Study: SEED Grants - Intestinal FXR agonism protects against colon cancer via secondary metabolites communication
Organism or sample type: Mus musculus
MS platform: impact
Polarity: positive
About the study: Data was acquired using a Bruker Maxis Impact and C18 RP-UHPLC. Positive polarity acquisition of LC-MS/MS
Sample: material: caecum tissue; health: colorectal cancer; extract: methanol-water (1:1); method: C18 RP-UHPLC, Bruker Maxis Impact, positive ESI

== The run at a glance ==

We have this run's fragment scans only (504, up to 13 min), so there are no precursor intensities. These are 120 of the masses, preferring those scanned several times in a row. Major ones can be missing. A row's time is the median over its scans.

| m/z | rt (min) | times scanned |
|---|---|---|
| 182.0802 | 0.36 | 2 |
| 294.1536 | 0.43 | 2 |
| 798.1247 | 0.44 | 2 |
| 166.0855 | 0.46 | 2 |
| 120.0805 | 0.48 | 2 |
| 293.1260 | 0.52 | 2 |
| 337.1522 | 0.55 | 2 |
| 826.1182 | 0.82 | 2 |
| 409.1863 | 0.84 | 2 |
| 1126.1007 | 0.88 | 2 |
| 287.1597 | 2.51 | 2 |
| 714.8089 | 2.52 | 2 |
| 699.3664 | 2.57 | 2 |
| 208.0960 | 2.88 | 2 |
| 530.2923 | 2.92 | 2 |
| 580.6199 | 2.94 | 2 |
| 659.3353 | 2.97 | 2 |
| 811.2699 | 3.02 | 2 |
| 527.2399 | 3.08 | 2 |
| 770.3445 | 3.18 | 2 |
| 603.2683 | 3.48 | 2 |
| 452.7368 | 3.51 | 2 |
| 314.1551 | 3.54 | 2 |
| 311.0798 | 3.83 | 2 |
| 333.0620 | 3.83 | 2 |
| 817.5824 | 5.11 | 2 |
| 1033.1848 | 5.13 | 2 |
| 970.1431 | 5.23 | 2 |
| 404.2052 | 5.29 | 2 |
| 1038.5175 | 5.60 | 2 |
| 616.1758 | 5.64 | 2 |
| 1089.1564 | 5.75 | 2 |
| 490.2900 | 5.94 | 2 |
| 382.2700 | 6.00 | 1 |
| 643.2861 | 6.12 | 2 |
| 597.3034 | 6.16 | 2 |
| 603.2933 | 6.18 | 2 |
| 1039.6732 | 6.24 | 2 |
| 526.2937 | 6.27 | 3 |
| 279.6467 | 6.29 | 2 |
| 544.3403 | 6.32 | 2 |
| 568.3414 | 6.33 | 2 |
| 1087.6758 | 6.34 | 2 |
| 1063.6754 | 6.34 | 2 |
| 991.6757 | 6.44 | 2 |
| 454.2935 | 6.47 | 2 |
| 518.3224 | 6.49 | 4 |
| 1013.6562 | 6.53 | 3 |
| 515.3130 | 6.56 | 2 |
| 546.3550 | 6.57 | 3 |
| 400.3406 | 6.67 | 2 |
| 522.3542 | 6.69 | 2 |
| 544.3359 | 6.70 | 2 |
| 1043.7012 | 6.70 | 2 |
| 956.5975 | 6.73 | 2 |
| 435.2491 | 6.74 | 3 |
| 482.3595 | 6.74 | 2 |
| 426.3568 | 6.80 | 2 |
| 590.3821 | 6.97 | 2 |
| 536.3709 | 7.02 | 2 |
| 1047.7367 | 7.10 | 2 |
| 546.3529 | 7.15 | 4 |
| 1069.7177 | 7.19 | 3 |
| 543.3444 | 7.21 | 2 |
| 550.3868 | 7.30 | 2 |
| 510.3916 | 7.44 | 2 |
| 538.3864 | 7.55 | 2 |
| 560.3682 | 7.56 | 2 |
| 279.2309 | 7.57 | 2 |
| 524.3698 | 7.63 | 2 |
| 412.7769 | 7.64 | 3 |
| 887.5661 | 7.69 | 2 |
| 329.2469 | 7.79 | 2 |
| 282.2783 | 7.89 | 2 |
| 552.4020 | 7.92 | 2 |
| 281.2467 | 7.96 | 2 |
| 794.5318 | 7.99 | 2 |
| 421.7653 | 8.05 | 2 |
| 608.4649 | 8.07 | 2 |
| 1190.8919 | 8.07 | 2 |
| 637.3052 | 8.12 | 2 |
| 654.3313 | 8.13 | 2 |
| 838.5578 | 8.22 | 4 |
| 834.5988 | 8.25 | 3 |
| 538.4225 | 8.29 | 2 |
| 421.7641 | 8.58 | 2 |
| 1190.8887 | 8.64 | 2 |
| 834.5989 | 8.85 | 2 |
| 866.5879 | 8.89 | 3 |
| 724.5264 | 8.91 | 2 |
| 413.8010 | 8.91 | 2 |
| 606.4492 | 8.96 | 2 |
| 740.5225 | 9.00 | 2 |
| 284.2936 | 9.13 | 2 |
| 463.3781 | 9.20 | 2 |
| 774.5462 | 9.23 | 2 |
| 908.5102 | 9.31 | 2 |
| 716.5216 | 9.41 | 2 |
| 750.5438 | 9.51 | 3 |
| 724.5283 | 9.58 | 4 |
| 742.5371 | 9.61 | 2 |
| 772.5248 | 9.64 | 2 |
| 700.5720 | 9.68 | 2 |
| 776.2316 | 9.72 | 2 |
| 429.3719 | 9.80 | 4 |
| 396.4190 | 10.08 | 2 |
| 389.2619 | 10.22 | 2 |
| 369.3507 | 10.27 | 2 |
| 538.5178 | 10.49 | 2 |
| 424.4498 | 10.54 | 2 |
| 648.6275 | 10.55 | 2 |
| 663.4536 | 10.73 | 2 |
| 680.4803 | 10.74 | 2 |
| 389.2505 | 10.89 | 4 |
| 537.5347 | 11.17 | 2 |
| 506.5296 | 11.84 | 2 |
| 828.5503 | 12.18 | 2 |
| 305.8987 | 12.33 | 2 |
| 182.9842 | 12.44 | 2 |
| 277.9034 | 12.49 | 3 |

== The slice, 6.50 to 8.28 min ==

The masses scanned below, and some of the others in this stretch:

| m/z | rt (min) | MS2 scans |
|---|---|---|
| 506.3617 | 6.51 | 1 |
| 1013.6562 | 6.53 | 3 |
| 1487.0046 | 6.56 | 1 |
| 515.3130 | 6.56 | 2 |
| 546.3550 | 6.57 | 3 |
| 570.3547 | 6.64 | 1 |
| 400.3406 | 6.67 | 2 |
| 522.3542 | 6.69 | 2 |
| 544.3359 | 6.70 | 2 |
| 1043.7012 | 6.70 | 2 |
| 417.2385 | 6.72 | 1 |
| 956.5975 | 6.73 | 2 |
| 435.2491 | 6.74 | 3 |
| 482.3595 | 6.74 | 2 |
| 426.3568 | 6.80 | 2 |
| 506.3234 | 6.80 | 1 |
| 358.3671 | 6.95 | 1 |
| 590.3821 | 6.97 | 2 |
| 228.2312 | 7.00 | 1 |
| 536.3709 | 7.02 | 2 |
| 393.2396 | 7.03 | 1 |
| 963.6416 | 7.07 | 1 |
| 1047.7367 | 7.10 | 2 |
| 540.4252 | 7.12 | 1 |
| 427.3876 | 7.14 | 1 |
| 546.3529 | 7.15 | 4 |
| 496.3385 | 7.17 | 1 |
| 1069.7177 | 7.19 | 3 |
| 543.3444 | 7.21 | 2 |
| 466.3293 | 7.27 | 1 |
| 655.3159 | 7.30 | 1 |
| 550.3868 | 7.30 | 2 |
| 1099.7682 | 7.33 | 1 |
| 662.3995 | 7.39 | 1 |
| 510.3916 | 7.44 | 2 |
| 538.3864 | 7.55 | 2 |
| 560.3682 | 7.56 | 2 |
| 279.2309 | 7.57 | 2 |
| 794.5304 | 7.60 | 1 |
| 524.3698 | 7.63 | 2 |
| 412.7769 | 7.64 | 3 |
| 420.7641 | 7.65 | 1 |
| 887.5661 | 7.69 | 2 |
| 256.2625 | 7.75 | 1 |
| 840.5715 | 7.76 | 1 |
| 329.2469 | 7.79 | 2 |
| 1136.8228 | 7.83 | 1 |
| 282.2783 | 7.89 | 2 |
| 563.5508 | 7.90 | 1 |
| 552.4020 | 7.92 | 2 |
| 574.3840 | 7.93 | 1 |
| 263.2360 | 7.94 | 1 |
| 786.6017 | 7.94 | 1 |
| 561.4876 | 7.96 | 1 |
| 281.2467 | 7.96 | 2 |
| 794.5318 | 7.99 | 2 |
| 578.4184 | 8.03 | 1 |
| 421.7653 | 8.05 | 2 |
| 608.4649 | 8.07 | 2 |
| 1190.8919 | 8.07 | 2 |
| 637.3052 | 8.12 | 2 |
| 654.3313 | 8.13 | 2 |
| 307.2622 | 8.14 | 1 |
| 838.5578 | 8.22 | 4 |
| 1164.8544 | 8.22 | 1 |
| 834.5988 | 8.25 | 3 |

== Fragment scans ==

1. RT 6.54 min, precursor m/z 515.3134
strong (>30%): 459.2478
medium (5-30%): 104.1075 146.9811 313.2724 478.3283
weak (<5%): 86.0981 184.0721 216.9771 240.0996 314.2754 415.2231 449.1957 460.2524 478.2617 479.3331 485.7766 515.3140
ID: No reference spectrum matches. Formula: undetermined. Neutral losses: C4H8 to 459.2478. Small ions: 104.1075 C5H14NO+. Often a marker: 104.1075 (choline); isomers are possible.

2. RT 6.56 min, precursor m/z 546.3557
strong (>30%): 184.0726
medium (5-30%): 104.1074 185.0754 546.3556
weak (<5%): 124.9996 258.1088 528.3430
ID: lysophosphatidylcholine; LPC 20:3; C28H52NO7P; [M+H]+.
Peak assignments:
  104.1074 C5H14NO+
  124.9996 C2H6O4P+
  528.3430 C28H51NO6P+ loss of H2O
  546.3556 C28H53NO7P+ (precursor)

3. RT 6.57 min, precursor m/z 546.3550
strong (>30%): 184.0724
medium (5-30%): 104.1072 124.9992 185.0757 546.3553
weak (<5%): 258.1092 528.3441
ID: Level 3: LPC 20:3 | C28H52NO7P | [M+H]+. Double-bond position and branching are not determined.
Peak assignments:
  104.1072 C5H14NO+
  124.9992 C2H6O4P+
  546.3553 C28H53NO7P+ (precursor)

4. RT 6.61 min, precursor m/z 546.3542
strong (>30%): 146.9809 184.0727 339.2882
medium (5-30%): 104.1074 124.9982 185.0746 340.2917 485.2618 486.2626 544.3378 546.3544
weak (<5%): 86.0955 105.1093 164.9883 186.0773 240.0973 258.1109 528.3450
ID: Composition C28H53NO7P+; not identified further. Likely class: Glycerophospholipids.
Peak assignments:
  104.1074 C5H14NO+
  339.2882 C21H39O3+
  546.3544 C28H53NO7P+ (precursor)

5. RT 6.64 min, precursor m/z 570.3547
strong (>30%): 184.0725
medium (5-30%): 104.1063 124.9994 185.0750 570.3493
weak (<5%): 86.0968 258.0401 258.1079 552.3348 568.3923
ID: lysophosphatidylcholine; LPC 22:5; C30H52NO7P; [M+H]+. Double-bond position and branching are not determined.
Peak assignments:
  104.1063 C5H14NO+
  124.9994 C2H6O4P+
  570.3493 C30H53NO7P+ (precursor)

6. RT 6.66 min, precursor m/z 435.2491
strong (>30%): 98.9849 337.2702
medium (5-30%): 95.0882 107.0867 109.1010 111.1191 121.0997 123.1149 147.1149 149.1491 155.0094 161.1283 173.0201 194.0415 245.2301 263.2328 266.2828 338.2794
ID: Composition C21H40O7P+; not identified further. A better scan would help confirm this. Much of the strong signal is not assigned to this ion.

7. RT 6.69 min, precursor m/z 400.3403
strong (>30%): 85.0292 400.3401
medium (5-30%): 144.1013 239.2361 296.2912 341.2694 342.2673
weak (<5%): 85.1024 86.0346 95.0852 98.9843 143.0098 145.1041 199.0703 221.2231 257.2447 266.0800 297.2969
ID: acylcarnitine; CAR 16:0; C23H45NO4; [M+H]+.
Peak assignments:
  85.0292 C4H5O2+
  144.1013 C7H14NO2+
  239.2361 C16H31O+
  341.2694 C20H37O4+ loss of C3H9N

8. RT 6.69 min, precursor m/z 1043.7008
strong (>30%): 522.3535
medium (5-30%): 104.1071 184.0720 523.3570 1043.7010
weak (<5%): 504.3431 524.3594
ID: Composition C52H105N2O14P2+; not identified further. Much of the strong signal is not assigned to this ion.

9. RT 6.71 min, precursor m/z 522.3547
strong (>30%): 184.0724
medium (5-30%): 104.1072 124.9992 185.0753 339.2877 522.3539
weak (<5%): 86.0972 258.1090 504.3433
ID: Lipid: LPC 18:1 (C26H52NO7P, [M+H]+).
Peak assignments:
  86.0972 C5H12N+
  104.1072 C5H14NO+
  124.9992 C2H6O4P+
  339.2877 C21H39O3+
  522.3539 C26H53NO7P+ (precursor)

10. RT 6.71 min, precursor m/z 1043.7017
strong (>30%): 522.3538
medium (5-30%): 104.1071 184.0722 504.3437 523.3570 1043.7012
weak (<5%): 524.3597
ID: Elutes with scan 9, and the two masses fit one molecule, C26H52NO7P, as [M+H]+ there and [2M+H]+ here. That would make the ion C52H105N2O14P2+.

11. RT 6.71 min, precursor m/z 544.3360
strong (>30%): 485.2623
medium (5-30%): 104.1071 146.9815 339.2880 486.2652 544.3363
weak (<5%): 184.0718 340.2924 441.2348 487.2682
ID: Elutes with scan 9, and together they fit one molecule, C26H52NO7P, as [M+H]+ there and [M+Na]+ here. The ion is then C26H52NNaO7P+.
Peak assignments:
  104.1071 C5H14NO+
  146.9815 C2H5NaO4P+
  485.2623 C23H43NaO7P+ loss of C3H9N
  544.3363 C26H52NNaO7P+ (precursor)

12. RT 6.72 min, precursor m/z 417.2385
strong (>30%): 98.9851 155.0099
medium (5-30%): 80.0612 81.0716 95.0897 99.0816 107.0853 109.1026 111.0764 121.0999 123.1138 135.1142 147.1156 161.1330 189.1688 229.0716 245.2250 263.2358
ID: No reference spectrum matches. Formula candidates: C19H39NaO6P+ 0.09. Small ions: 161.1330 C12H17+, 107.0853 C8H11+.

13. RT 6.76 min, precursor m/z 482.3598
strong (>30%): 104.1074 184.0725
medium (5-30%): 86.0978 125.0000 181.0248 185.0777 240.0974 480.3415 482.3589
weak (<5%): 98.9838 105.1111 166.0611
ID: [M+H]+ of LPC O-16:0, C24H52NO6P; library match, given at the level the spectrum supports.
Peak assignments:
  98.9838 H4O4P+
  104.1074 C5H14NO+
  125.0000 C2H6O4P+
  166.0611 C5H13NO3P+
  482.3589 C24H53NO6P+ (precursor)

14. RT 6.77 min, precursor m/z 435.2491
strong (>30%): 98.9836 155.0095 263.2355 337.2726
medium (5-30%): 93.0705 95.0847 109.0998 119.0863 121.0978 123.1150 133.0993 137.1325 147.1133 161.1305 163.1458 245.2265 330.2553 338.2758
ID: Tentatively the lipid LPA 18:2 (C21H39O7P, [M+H]+).
Peak assignments:
  93.0705 C7H9+
  95.0847 C7H11+
  98.9836 H4O4P+
  109.0998 C8H13+
  119.0863 C9H11+
  137.1325 C10H17+
  155.0095 C3H8O5P+
  245.2265 C18H29+
  263.2355 C18H31O+
  337.2726 C21H37O3+ loss of H3PO4

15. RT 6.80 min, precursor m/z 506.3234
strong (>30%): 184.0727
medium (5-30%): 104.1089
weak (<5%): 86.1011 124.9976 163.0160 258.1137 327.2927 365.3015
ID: C25H49NO7P+; most likely C25H48NO7P as [M+H]+. No structure assigned.

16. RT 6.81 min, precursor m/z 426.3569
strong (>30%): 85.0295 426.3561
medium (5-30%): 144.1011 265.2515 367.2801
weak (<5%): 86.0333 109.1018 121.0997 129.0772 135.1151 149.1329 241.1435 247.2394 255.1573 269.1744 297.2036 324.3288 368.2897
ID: Level 3: CAR 18:1 | C25H47NO4 | [M+H]+.
Peak assignments:
  121.0997 C9H13+
  144.1011 C7H14NO2+
  149.1329 C11H17+
  241.1435 C13H21O4+
  255.1573 C14H23O4+
  265.2515 C18H33O+
  269.1744 C15H25O4+
  297.2036 C17H29O4+
  426.3561 C25H48NO4+ (precursor)

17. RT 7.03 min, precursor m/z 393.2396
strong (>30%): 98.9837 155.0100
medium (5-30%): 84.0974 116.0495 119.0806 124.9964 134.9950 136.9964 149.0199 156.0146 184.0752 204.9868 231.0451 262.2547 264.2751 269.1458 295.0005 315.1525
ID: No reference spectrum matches. Formula: undetermined. Small ions: 119.0806 C4H11N2O2+, 116.0495 C8H6N+.

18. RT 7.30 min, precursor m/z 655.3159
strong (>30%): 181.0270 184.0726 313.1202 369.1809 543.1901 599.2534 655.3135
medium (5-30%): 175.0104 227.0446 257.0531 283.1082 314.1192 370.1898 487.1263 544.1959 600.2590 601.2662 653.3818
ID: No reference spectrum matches. Formula candidates: C40H44N2NaO5+ 0.22. Neutral losses: C4H8 to 599.2534.

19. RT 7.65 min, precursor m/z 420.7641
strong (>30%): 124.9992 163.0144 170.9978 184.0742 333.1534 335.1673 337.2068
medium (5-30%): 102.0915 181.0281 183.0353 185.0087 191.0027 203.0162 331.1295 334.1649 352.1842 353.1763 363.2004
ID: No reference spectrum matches. Formula: undetermined.

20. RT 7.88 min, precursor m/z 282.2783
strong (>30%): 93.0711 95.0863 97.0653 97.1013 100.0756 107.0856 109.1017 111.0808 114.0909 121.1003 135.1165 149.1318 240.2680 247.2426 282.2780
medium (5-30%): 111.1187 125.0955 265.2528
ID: Composition C18H36NO+; not identified further.
Peak assignments:
  95.0863 C7H11+
  97.0653 C6H9O+
  97.1013 C7H13+
  100.0756 C5H10NO+
  107.0856 C8H11+
  109.1017 C8H13+
  111.0808 C7H11O+
  114.0909 C6H12NO+
  121.1003 C9H13+
  125.0955 C8H13O+
  135.1165 C10H15+
  149.1318 C11H17+
  240.2680 C16H34N+ loss of C2H2O
  247.2426 C18H31+ loss of H2O + NH3
  265.2528 C18H33O+ loss of NH3
  282.2780 C18H36NO+ (precursor)

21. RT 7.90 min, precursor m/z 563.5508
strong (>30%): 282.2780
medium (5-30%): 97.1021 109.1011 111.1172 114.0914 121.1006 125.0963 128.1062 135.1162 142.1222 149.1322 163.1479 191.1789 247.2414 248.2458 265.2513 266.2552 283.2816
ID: Composition C36H71N2O2+; not identified further.
Peak assignments:
  97.1021 C7H13+
  109.1011 C8H13+
  111.1172 C8H15+
  114.0914 C6H12NO+
  121.1006 C9H13+
  125.0963 C8H13O+
  128.1062 C7H14NO+
  135.1162 C10H15+
  142.1222 C8H16NO+
  149.1322 C11H17+
  163.1479 C12H19+
  191.1789 C14H23+
  247.2414 C18H31+
  265.2513 C18H33O+
  282.2780 C18H36NO+

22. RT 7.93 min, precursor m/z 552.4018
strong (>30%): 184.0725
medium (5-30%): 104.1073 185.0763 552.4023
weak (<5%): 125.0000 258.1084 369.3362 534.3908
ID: Level 3: LPC 20:0 | C28H58NO7P | [M+H]+. Branching and the place of the chain on the backbone are not determined.
Peak assignments:
  104.1073 C5H14NO+
  125.0000 C2H6O4P+
  534.3908 C28H57NO6P+ loss of H2O
  552.4023 C28H59NO7P+ (precursor)

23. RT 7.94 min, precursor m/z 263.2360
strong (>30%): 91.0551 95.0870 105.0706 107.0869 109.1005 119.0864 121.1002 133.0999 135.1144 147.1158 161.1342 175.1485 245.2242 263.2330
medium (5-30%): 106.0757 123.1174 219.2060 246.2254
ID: Composition C18H31O+; not identified further. Likely class: Fatty Acyls. May be an in-source fragment.
Peak assignments:
  91.0551 C7H7+
  105.0706 C8H9+
  109.1005 C8H13+
  119.0864 C9H11+
  121.1002 C9H13+
  123.1174 C9H15+
  133.0999 C10H13+
  147.1158 C11H15+
  175.1485 C13H19+ loss of C5H12O
  245.2242 C18H29+ loss of H2O

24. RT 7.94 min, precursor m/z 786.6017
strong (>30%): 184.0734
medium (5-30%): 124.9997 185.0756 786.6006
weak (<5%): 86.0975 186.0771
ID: Level 3: PC 36:2 | C44H84NO8P | [M+H]+.
Peak assignments:
  124.9997 C2H6O4P+
  786.6006 C44H85NO8P+ (precursor)

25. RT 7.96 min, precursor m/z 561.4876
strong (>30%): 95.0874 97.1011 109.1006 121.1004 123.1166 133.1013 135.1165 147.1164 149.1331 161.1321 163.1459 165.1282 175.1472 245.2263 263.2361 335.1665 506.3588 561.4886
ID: Composition C36H65O4+; not identified further.
Peak assignments:
  97.1011 C7H13+
  109.1006 C8H13+
  121.1004 C9H13+
  123.1166 C9H15+
  133.1013 C10H13+
  135.1165 C10H15+
  147.1164 C11H15+
  149.1331 C11H17+
  161.1321 C12H17+
  165.1282 C11H17O+
  175.1472 C13H19+
  245.2263 C18H29+
  263.2361 C18H31O+
  561.4886 C36H65O4+ (precursor)

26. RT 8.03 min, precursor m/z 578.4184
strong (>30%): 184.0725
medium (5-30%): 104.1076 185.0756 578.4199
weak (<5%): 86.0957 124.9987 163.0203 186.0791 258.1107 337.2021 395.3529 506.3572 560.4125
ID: Fragments are those of a lysophosphatidylcholine. Mass fits LPC 22:1, C30H60NO7P, as [M+H]+.
Peak assignments:
  104.1076 C5H14NO+
  578.4199 C30H61NO7P+ (precursor)

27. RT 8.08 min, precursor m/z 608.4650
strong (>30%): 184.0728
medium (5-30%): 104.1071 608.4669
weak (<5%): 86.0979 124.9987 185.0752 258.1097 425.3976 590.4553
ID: LPC 24:0, C32H66NO7P, [M+H]+; lysophosphatidylcholine by its class-specific fragments.
Peak assignments:
  104.1071 C5H14NO+
  258.1097 C8H21NO6P+
  590.4553 C32H65NO6P+ loss of H2O
  608.4669 C32H67NO7P+ (precursor)

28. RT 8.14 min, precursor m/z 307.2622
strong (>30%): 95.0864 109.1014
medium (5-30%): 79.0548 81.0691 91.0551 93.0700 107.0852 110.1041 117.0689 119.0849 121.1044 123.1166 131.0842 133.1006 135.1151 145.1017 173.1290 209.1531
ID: Composition C20H35O2+; not identified further. Likely class: Fatty Acyls.
Peak assignments:
  79.0548 C6H7+
  81.0691 C6H9+
  91.0551 C7H7+
  93.0700 C7H9+
  95.0864 C7H11+
  107.0852 C8H11+
  109.1014 C8H13+
  117.0689 C9H9+
  119.0849 C9H11+
  123.1166 C9H15+
  131.0842 C10H11+
  133.1006 C10H13+
  145.1017 C11H13+
  209.1531 C13H21O2+ loss of C7H14

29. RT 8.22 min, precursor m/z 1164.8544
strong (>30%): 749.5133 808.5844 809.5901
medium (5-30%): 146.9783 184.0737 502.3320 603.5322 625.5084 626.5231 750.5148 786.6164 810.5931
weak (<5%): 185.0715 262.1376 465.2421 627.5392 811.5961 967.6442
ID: Ion formula probably C70H119NO10P+.
Peak assignments:
  146.9783 C3HNO6+•
  502.3320 C33H44NO3+
  808.5844 C46H83NO8P+
  810.5931 C46H85NO8P+

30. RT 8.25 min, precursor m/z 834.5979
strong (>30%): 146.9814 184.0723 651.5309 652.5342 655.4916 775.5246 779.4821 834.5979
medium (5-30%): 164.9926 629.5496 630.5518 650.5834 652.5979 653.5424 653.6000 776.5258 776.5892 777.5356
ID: Probably PC 40:6, C48H84NO8P, as [M+H]+. This ion alone may not settle the call.
Peak assignments:
  629.5496 C41H73O4+
  775.5246 C45H76O8P+ loss of C3H9N
  776.5892 C46H83NO6P+ loss of C2H2O2
  777.5356 C45H78O8P+ loss of C3H7N
  834.5979 C48H85NO8P+ (precursor)

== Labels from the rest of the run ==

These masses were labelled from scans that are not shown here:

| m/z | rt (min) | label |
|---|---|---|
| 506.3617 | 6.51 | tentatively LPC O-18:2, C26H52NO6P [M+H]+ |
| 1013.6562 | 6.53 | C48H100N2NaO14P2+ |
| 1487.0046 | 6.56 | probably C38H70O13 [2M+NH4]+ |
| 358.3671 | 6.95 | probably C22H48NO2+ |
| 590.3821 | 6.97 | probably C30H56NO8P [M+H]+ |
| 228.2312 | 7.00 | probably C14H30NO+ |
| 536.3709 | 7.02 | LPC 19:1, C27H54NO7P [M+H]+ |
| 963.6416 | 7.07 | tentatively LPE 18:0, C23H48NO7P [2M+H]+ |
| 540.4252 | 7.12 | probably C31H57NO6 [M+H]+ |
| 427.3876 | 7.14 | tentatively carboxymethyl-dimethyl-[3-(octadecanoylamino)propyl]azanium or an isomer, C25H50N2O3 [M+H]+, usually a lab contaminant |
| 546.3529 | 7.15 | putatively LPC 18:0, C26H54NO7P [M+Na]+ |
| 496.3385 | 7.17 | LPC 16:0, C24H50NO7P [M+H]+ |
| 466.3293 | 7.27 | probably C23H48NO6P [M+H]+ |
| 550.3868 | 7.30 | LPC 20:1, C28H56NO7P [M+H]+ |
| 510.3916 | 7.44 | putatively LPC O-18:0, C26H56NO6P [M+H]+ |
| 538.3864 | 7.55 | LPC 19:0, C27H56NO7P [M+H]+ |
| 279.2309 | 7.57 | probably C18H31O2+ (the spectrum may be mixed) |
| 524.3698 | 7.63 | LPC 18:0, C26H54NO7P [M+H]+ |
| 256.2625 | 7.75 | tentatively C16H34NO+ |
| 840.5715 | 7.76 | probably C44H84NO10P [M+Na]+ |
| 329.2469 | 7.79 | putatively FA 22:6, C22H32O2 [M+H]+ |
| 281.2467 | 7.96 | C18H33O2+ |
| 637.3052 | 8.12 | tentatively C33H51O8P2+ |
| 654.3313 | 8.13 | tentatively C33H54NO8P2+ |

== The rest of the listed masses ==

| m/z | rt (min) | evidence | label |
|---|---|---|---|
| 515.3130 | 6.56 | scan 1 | unknown |
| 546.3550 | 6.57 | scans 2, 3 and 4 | LPC 20:3, C28H52NO7P [M+H]+ |
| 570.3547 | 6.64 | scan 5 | LPC 22:5, C30H52NO7P [M+H]+ |
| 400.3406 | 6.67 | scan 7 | CAR 16:0, C23H45NO4 [M+H]+ |
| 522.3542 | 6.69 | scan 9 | LPC 18:1, C26H52NO7P [M+H]+ |
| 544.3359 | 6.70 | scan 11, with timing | probably [M+Na]+ of the molecule that gives 522.3542 (LPC 18:1) |
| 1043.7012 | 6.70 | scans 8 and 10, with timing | probably [2M+H]+ of the molecule that gives 522.3542 (LPC 18:1) |
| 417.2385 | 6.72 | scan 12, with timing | probably [M+H-H2O]+ of the molecule that gives 435.2491 (tentatively LPA 18:2) |
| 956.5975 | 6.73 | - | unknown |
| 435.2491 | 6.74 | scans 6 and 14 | tentatively LPA 18:2, C21H39O7P [M+H]+ |
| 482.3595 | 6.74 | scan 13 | putatively LPC O-16:0, C24H52NO6P [M+H]+ |
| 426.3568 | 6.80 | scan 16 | CAR 18:1, C25H47NO4 [M+H]+ |
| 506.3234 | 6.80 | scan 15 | probably C25H48NO7P [M+H]+ |
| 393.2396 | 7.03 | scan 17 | unknown |
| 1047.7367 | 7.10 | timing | probably [2M+H]+ of the molecule that gives 546.3529 (putatively LPC 18:0) |
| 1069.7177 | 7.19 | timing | probably [2M+Na]+ of the molecule that gives 546.3529 (putatively LPC 18:0) |
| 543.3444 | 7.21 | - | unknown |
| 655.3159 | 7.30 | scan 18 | unknown |
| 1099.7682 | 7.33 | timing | probably [2M+H]+ of the molecule that gives 550.3868 (LPC 20:1) |
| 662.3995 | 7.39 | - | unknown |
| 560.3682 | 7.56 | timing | probably [M+Na]+ of the molecule that gives 538.3864 (LPC 19:0) |
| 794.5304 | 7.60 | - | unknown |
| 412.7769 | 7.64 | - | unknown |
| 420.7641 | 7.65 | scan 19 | unknown |
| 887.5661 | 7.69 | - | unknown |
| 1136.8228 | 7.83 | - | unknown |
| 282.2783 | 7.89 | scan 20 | C18H36NO+ |
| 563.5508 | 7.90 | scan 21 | C36H71N2O2+ |
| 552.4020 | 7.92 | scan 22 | LPC 20:0, C28H58NO7P [M+H]+ |
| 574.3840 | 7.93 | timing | probably [M+Na]+ of the molecule that gives 552.4020 (LPC 20:0) |
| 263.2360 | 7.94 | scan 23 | C18H31O+ |
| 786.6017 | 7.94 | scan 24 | PC 36:2, C44H84NO8P [M+H]+ |
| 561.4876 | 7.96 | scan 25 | C36H65O4+ |
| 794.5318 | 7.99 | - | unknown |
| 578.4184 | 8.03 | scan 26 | LPC 22:1, C30H60NO7P [M+H]+ |
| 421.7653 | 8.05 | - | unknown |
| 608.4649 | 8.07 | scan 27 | LPC 24:0, C32H66NO7P [M+H]+ |
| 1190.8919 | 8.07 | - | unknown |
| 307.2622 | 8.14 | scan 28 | C20H35O2+ |
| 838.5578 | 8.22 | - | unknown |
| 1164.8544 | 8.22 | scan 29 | tentatively C70H119NO10P+ |
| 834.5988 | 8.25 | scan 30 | likely PC 40:6, C48H84NO8P [M+H]+ |

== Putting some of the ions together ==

- At 6.69 min, 3 masses probably come from one molecule, LPC 18:1 (C26H52NO7P): 522.3542 [M+H]+, 544.3359 [M+Na]+ and 1043.7012 [2M+H]+.
- At 6.74 min, 2 masses probably come from one molecule, tentatively LPA 18:2 (C21H39O7P): 435.2491 [M+H]+ and 417.2385 [M+H-H2O]+.
- At 7.15 min, 3 masses probably come from one molecule, putatively LPC 18:0 (C26H54NO7P): 546.3529 [M+Na]+, 1047.7367 [2M+H]+ and 1069.7177 [2M+Na]+.
- At 7.30 min, 2 masses probably come from one molecule, LPC 20:1 (C28H56NO7P): 550.3868 [M+H]+ and 1099.7682 [2M+H]+.
- At 7.55 min, 2 masses probably come from one molecule, LPC 19:0 (C27H56NO7P): 538.3864 [M+H]+ and 560.3682 [M+Na]+.
- At 7.92 min, 2 masses probably come from one molecule, LPC 20:0 (C28H58NO7P): 552.4020 [M+H]+ and 574.3840 [M+Na]+.